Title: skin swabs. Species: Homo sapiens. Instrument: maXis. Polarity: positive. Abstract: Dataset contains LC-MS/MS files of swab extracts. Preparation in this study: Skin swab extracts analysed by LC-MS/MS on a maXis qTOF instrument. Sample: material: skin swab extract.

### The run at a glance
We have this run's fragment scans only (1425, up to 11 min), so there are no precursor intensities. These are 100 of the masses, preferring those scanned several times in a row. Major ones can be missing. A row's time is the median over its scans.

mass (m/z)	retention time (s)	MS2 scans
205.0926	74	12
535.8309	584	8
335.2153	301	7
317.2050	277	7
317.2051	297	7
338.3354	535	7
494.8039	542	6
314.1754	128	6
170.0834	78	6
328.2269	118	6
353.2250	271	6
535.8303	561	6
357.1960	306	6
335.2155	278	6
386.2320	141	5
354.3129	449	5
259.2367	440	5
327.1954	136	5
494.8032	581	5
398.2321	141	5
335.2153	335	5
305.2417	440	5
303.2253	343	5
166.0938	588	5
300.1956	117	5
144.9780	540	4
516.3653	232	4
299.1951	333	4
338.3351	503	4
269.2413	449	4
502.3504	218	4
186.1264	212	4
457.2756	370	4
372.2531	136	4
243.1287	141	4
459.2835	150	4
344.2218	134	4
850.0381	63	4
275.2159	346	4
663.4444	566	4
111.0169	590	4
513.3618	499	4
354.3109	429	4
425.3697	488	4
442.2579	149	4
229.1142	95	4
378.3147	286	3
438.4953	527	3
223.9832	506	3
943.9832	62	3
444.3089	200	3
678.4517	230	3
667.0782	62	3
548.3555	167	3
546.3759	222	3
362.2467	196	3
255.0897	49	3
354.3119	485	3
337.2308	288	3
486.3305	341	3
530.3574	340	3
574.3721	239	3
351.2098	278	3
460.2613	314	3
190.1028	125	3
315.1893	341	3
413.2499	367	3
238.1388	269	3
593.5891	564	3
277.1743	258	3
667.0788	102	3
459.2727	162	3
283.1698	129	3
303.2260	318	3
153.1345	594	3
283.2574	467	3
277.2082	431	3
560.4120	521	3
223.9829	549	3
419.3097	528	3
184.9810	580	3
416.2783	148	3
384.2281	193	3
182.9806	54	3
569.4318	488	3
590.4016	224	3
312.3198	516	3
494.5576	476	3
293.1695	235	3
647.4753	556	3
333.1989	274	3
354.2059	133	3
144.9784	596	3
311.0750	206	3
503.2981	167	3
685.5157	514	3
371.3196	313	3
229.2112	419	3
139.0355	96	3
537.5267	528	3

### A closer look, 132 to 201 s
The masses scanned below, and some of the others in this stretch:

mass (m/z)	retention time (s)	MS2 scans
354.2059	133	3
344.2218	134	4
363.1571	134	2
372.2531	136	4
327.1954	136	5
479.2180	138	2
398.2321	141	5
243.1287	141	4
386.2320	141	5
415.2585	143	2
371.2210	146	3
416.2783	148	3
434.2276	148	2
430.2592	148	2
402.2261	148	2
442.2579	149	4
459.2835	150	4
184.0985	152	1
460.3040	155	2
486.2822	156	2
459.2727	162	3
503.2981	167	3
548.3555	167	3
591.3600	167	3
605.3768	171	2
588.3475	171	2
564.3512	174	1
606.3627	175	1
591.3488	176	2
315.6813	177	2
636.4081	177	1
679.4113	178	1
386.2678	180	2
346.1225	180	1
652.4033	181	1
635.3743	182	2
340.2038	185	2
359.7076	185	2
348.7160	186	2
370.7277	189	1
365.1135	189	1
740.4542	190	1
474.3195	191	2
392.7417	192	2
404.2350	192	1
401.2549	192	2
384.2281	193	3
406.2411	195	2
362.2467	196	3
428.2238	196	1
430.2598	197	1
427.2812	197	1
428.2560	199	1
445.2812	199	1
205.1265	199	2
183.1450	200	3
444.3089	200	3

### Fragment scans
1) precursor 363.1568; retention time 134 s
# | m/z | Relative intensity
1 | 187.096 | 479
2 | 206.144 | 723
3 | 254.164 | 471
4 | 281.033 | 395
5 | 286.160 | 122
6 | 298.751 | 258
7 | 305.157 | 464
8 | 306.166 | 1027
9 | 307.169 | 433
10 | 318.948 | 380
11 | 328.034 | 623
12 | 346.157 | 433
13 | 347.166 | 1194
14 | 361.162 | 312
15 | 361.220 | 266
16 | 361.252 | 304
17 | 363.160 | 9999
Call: Ion formula probably C21H24NaO4+. Another ion of the same compound would help confirm this.

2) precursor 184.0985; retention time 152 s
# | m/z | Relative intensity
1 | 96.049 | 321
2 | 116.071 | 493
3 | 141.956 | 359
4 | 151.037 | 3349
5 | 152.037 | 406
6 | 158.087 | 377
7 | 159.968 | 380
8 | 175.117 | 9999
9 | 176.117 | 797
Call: Ion formula probably C9H14NO3+. A better scan would help confirm this. Much of the strong signal is not assigned to this ion.

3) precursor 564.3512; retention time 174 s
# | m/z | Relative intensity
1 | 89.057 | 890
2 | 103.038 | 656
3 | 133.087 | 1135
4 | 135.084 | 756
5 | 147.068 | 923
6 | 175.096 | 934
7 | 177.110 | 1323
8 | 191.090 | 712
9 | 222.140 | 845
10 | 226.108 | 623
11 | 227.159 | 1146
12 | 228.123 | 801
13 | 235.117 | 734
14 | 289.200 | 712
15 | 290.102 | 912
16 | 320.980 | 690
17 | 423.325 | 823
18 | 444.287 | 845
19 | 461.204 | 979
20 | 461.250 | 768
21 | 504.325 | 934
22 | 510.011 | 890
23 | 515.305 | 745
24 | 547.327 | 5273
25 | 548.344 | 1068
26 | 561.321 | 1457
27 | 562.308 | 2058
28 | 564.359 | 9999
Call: The ion is C24H54NO13+. A better scan would help confirm this.

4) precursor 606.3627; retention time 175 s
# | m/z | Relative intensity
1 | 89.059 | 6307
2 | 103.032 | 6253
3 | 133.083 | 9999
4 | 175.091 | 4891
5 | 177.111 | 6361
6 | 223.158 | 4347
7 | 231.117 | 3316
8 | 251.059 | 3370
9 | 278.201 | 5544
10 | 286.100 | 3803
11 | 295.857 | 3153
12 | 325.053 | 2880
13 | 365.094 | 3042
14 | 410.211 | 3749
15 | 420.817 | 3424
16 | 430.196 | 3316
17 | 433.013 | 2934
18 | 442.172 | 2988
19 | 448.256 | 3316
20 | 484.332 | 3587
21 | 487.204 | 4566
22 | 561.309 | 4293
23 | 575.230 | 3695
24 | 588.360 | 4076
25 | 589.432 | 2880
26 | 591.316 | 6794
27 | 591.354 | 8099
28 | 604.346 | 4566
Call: Precursor loses C2H7N to 561.309. Small ions: 89.059 C4H9O2+. No formula scored well. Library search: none.

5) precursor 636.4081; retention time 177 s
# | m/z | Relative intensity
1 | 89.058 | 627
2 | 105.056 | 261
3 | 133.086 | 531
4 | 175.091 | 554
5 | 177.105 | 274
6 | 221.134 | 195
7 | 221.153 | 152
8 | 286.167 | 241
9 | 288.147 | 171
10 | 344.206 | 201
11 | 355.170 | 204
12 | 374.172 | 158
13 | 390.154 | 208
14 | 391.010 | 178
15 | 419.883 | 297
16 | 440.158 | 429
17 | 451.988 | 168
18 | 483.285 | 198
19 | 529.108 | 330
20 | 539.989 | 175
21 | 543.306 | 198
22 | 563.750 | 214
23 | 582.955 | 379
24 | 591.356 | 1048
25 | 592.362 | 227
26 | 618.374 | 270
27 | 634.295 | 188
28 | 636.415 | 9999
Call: Ion formula probably C28H62NO14+. This spectrum alone may not be enough to confirm it.

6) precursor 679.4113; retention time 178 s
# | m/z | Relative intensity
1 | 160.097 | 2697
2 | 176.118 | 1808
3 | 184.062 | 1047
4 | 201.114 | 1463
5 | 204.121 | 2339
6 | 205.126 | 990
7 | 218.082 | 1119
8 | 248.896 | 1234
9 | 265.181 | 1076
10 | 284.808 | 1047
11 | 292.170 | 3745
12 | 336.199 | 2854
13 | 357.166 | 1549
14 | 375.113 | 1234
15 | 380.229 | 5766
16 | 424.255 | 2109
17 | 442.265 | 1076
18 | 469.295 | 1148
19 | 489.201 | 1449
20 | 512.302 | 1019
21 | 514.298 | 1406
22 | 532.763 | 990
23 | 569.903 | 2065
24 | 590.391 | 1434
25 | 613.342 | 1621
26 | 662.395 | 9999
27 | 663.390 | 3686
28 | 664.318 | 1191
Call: Ion formula probably C30H63O16+. A better scan would help confirm this. Much of the strong signal is not assigned to this ion.

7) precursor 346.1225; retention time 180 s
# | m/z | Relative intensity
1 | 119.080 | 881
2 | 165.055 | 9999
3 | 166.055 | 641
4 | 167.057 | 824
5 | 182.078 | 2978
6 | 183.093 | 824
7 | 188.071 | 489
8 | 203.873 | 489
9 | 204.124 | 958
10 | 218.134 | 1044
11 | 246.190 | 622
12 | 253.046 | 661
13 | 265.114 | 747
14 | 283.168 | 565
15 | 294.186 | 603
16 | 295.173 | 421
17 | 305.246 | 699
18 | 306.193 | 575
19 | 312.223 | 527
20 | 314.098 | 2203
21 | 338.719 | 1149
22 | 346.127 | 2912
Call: Precursor loses CH4O to 314.098. Small ions: 119.080 C4H11N2O2+. No formula scored well. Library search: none.

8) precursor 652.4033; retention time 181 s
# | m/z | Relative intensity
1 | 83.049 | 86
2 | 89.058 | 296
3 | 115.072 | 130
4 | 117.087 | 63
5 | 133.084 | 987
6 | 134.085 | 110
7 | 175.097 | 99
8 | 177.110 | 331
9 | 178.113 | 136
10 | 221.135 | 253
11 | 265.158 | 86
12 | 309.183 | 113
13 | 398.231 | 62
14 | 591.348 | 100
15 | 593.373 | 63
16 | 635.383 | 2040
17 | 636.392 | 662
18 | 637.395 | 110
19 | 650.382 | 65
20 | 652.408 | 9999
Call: [M+NH4]+ of C28H58O15; a weak lead is HO-PEG14-OH, OCCOCCOCCOCCOCCOCCOCCOCCOCCOCCOCCOCCOCCOCCO or something close to it. A better scan would help confirm this. (p = 0.65).
Structure candidates for C28H58O15 [M+NH4]+, most likely first:
- 0.40 HO-PEG14-OH, OCCOCCOCCOCCOCCOCCOCCOCCOCCOCCOCCOCCOCCOCCO
- 0.60 not listed
Peak assignments:
- 83.049 C5H7O+
- 89.058 C4H9O2+
- 133.084 C6H13O3+
- 175.097 C8H15O4+
- 177.110 C8H17O4+
- 221.135 C17H17+
- 265.158 C19H21O+
- 309.183 C21H25O2+
- 635.383 C28H59O15+ loss of NH3
- 652.408 C28H62NO15+ precursor

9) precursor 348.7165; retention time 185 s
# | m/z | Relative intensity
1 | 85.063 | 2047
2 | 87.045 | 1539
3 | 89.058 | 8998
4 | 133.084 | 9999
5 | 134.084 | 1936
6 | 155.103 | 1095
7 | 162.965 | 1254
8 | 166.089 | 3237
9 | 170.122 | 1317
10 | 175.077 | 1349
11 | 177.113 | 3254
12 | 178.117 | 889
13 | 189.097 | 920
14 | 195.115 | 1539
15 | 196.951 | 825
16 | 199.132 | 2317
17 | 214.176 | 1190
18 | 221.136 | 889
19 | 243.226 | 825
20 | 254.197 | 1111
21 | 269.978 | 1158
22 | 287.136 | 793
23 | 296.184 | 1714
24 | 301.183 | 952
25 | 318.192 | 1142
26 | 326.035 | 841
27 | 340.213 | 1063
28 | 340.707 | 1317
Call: Small ions: 89.058 C4H9O2+, 87.045 C4H7O2+. No formula scored well. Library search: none.

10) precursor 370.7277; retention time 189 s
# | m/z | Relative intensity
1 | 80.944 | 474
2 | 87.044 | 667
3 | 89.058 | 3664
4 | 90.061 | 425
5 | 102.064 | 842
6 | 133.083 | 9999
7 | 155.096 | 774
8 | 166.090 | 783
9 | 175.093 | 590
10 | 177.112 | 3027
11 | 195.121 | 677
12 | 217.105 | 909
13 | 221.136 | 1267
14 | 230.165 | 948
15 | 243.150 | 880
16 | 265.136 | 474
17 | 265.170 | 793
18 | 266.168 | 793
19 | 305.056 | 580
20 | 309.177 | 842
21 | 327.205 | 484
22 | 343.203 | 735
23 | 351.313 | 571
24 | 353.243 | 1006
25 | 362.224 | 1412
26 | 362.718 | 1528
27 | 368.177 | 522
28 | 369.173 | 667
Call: Small ions: 89.058 C4H9O2+, 87.044 C4H7O2+. No formula scored well. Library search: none.

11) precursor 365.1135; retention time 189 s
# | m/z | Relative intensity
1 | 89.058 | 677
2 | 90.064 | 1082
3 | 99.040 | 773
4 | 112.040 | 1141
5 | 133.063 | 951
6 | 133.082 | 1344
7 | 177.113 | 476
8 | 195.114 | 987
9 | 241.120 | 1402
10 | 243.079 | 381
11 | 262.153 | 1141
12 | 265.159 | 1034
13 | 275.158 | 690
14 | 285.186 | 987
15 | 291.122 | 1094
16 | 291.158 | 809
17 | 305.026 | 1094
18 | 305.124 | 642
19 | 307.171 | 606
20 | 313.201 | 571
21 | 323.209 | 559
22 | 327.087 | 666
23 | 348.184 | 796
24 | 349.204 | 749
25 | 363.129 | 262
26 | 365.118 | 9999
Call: Small ions: 112.040 C5H6NO2+, 89.058 C4H9O2+. No formula scored well. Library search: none.

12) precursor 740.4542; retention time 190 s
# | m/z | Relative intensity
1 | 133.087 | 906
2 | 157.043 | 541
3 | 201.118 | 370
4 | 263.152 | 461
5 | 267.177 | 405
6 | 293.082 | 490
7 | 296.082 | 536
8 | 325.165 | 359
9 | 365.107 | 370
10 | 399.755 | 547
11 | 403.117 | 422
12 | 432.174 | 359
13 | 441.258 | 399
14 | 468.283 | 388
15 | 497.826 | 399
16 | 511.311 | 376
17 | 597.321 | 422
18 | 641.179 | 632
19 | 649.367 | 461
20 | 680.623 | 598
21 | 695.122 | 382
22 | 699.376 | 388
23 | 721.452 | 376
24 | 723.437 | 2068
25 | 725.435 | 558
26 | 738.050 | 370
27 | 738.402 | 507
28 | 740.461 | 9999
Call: Ion formula probably C32H70NO17+. A better scan would help confirm this.

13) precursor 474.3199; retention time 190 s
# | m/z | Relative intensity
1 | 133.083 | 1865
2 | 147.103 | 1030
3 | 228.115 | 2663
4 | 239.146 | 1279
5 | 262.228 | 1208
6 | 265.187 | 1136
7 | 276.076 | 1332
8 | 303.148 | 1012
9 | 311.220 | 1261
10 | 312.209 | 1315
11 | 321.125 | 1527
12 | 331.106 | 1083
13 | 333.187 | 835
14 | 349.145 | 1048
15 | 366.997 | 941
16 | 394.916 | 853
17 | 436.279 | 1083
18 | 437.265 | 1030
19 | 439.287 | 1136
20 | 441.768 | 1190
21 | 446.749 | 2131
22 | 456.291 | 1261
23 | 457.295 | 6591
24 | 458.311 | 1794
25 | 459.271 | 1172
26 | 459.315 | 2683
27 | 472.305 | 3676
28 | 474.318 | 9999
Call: Precursor loses NH3 to 457.295. Ranked ion formulas (unconfirmed): C28H44NO5+, score 0.53. If right, neutral C28H40O5, [M+NH4]+. Under C28H44NO5+: peaks explained: 457.295 C28H41O5+, 439.287 C28H39O4+, 311.220 C18H31O4+, 239.146 C17H19O+, 147.103 C7H15O3+. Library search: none.

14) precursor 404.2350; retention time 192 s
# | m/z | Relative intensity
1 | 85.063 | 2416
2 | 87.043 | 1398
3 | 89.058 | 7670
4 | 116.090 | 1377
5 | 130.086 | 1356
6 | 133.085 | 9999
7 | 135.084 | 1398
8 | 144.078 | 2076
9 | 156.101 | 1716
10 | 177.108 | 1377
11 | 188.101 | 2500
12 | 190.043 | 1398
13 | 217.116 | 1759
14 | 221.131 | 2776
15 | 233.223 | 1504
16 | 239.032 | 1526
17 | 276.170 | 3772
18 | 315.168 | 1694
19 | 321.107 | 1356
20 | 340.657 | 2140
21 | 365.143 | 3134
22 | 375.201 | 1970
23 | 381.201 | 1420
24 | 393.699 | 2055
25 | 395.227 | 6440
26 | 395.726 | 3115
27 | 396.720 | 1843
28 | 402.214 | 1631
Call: Small ions: 89.058 C4H9O2+, 87.043 C4H7O2+. No formula scored well. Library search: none.

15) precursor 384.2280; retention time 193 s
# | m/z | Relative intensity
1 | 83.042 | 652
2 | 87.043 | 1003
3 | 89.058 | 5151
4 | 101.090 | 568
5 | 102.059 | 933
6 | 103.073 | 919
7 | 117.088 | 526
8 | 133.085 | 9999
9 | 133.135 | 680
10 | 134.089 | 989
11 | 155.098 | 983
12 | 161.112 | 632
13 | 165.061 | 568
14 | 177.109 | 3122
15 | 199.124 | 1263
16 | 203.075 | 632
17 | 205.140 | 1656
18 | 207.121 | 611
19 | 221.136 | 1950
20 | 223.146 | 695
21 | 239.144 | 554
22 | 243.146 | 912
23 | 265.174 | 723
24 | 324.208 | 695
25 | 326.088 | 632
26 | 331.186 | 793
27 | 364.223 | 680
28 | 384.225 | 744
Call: Small ions: 133.135 C6H17N2O+, 89.058 C4H9O2+, 87.043 C4H7O2+. No formula scored well. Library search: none.

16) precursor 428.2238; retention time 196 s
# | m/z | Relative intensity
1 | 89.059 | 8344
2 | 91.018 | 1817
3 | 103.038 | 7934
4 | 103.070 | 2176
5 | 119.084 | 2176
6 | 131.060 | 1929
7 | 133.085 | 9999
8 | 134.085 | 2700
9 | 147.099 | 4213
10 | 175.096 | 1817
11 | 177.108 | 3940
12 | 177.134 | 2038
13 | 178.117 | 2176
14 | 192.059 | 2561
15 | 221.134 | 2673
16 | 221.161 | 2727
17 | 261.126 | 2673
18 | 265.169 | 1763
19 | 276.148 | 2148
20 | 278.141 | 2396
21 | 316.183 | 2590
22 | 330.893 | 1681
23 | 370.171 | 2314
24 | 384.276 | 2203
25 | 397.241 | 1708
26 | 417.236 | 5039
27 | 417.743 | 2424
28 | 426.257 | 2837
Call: Ion formula probably C21H34NO8+. This spectrum alone may not be enough to confirm it.

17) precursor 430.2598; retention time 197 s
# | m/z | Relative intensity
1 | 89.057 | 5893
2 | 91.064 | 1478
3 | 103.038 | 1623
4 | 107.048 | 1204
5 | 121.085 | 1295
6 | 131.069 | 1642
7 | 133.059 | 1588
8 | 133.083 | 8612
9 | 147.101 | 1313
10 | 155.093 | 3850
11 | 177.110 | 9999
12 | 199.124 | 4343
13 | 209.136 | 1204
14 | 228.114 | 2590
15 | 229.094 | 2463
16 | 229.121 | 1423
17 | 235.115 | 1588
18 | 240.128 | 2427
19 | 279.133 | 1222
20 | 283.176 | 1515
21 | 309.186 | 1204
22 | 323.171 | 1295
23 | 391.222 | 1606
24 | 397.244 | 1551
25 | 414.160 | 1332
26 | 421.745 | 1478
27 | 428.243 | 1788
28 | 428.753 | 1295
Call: Small ions: 121.085 C5H13O3+, 103.038 C4H7O3+. No formula scored well. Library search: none.

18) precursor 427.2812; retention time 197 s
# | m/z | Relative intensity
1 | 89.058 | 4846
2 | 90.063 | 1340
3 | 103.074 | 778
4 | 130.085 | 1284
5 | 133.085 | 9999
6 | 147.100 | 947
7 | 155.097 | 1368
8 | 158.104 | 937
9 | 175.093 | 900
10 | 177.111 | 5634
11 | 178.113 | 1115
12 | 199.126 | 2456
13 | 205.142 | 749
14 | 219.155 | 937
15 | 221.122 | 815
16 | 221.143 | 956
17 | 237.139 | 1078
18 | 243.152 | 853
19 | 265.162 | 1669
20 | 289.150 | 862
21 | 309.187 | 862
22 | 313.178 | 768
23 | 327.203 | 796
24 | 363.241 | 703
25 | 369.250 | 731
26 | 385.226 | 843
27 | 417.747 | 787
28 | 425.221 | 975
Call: Small ions: 89.058 C4H9O2+. No formula scored well. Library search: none.

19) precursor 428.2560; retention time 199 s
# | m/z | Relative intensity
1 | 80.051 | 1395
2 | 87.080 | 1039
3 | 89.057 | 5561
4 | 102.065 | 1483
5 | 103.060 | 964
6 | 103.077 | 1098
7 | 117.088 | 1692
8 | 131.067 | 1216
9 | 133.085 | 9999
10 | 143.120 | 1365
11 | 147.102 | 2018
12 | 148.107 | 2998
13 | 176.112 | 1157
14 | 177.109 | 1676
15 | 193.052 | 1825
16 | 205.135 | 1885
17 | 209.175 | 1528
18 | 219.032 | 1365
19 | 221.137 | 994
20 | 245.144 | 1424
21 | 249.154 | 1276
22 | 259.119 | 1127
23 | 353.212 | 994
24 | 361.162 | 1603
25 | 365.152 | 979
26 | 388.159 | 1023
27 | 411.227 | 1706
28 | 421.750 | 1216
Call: Precursor loses NH3 to 411.227. Small ions: 80.051 C5H6N+. No formula scored well. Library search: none.

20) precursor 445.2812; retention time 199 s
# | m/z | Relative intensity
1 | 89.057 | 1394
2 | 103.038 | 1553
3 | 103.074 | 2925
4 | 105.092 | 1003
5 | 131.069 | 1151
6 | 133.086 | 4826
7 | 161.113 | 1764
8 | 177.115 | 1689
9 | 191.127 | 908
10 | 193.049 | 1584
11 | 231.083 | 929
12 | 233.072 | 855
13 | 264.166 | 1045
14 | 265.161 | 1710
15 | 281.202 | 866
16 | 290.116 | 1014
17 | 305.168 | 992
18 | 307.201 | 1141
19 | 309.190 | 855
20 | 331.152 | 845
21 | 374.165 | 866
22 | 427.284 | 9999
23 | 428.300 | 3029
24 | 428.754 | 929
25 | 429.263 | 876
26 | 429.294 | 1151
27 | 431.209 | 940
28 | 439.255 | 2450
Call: Small ions: 105.092 C5H13O2+, 103.038 C4H7O3+. No formula scored well. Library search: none.

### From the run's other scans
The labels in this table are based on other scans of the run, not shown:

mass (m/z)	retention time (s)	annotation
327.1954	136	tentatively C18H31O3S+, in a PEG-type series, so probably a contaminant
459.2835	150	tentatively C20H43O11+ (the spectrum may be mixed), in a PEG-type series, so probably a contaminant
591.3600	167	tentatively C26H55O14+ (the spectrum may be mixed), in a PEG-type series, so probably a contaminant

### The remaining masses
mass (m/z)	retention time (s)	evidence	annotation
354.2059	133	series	likely a PEG-type polymer or detergent, in a series 44.026 Da apart in neutral mass
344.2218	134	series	likely a PEG-type polymer or detergent, in a series 44.026 Da apart in neutral mass
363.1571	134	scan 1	tentatively C21H24NaO4+
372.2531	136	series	likely a PEG-type polymer or detergent, in a series 44.026 Da apart in neutral mass
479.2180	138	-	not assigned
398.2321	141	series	likely a PEG-type polymer or detergent, in a series 44.026 Da apart in neutral mass
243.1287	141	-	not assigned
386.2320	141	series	likely a PEG-type polymer or detergent, in a series 44.026 Da apart in neutral mass
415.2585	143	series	likely a PEG-type polymer or detergent, in a series 44.026 Da apart in neutral mass
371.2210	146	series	likely a PEG-type polymer or detergent, in a series 44.026 Da apart in neutral mass
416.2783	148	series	likely a PEG-type polymer or detergent, in a series 44.026 Da apart in neutral mass
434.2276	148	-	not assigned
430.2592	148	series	likely a PEG-type polymer or detergent, in a series 44.026 Da apart in neutral mass
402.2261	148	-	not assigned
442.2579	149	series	likely a PEG-type polymer or detergent, in a series 44.026 Da apart in neutral mass
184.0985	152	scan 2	tentatively C9H14NO3+ (the spectrum may be mixed)
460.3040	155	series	likely a PEG-type polymer or detergent, in a series 44.026 Da apart in neutral mass
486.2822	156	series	likely a PEG-type polymer or detergent, in a series 44.026 Da apart in neutral mass
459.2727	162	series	likely a PEG-type polymer or detergent, in a series 44.026 Da apart in neutral mass
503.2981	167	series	likely a PEG-type polymer or detergent, in a series 44.026 Da apart in neutral mass
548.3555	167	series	likely a PEG-type polymer or detergent, in a series 44.026 Da apart in neutral mass
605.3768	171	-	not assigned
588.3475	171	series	likely a PEG-type polymer or detergent, in a series 44.026 Da apart in neutral mass
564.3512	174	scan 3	probably C24H54NO13+, in a PEG-type series, so probably a contaminant
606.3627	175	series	likely a PEG-type polymer or detergent, in a series 44.026 Da apart in neutral mass
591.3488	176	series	likely a PEG-type polymer or detergent, in a series 44.026 Da apart in neutral mass
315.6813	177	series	likely a PEG-type polymer or detergent, in a series 44.026 Da apart in neutral mass
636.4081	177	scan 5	tentatively C28H62NO14+
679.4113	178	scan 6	tentatively C30H63O16+ (the spectrum may be mixed), in a PEG-type series, so probably a contaminant
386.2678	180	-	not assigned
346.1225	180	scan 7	not assigned
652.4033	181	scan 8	tentatively HO-PEG14-OH or an isomer, C28H58O15 [M+NH4]+, usually a lab contaminant
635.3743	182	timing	probably [M+H]+ of the molecule that gives 652.4033 (tentatively HO-PEG14-OH or an isomer), usually a lab contaminant
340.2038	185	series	likely a PEG-type polymer or detergent, in a series 44.026 Da apart in neutral mass
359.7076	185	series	likely a PEG-type polymer or detergent, in a series 44.026 Da apart in neutral mass
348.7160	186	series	likely a PEG-type polymer or detergent, in a series 44.026 Da apart in neutral mass
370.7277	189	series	likely a PEG-type polymer or detergent, in a series 44.026 Da apart in neutral mass
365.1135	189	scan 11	not assigned
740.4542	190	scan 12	tentatively C32H70NO17+, in a PEG-type series, so probably a contaminant
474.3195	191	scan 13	not assigned
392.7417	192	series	likely a PEG-type polymer or detergent, in a series 44.026 Da apart in neutral mass
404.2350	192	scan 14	not assigned
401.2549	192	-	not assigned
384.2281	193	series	likely a PEG-type polymer or detergent, in a series 44.026 Da apart in neutral mass
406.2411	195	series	likely a PEG-type polymer or detergent, in a series 44.026 Da apart in neutral mass
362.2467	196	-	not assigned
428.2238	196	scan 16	tentatively C21H34NO8+
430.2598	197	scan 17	not assigned
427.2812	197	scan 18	not assigned
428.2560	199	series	likely a PEG-type polymer or detergent, in a series 44.026 Da apart in neutral mass
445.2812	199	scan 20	not assigned
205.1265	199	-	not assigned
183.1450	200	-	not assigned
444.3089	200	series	likely a PEG-type polymer or detergent, in a series 44.026 Da apart in neutral mass

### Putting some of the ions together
- At 181 s, 2 masses probably come from one molecule, tentatively HO-PEG14-OH or an isomer (C28H58O15), usually a lab contaminant: 652.4033 [M+NH4]+ and 635.3743 [M+H]+.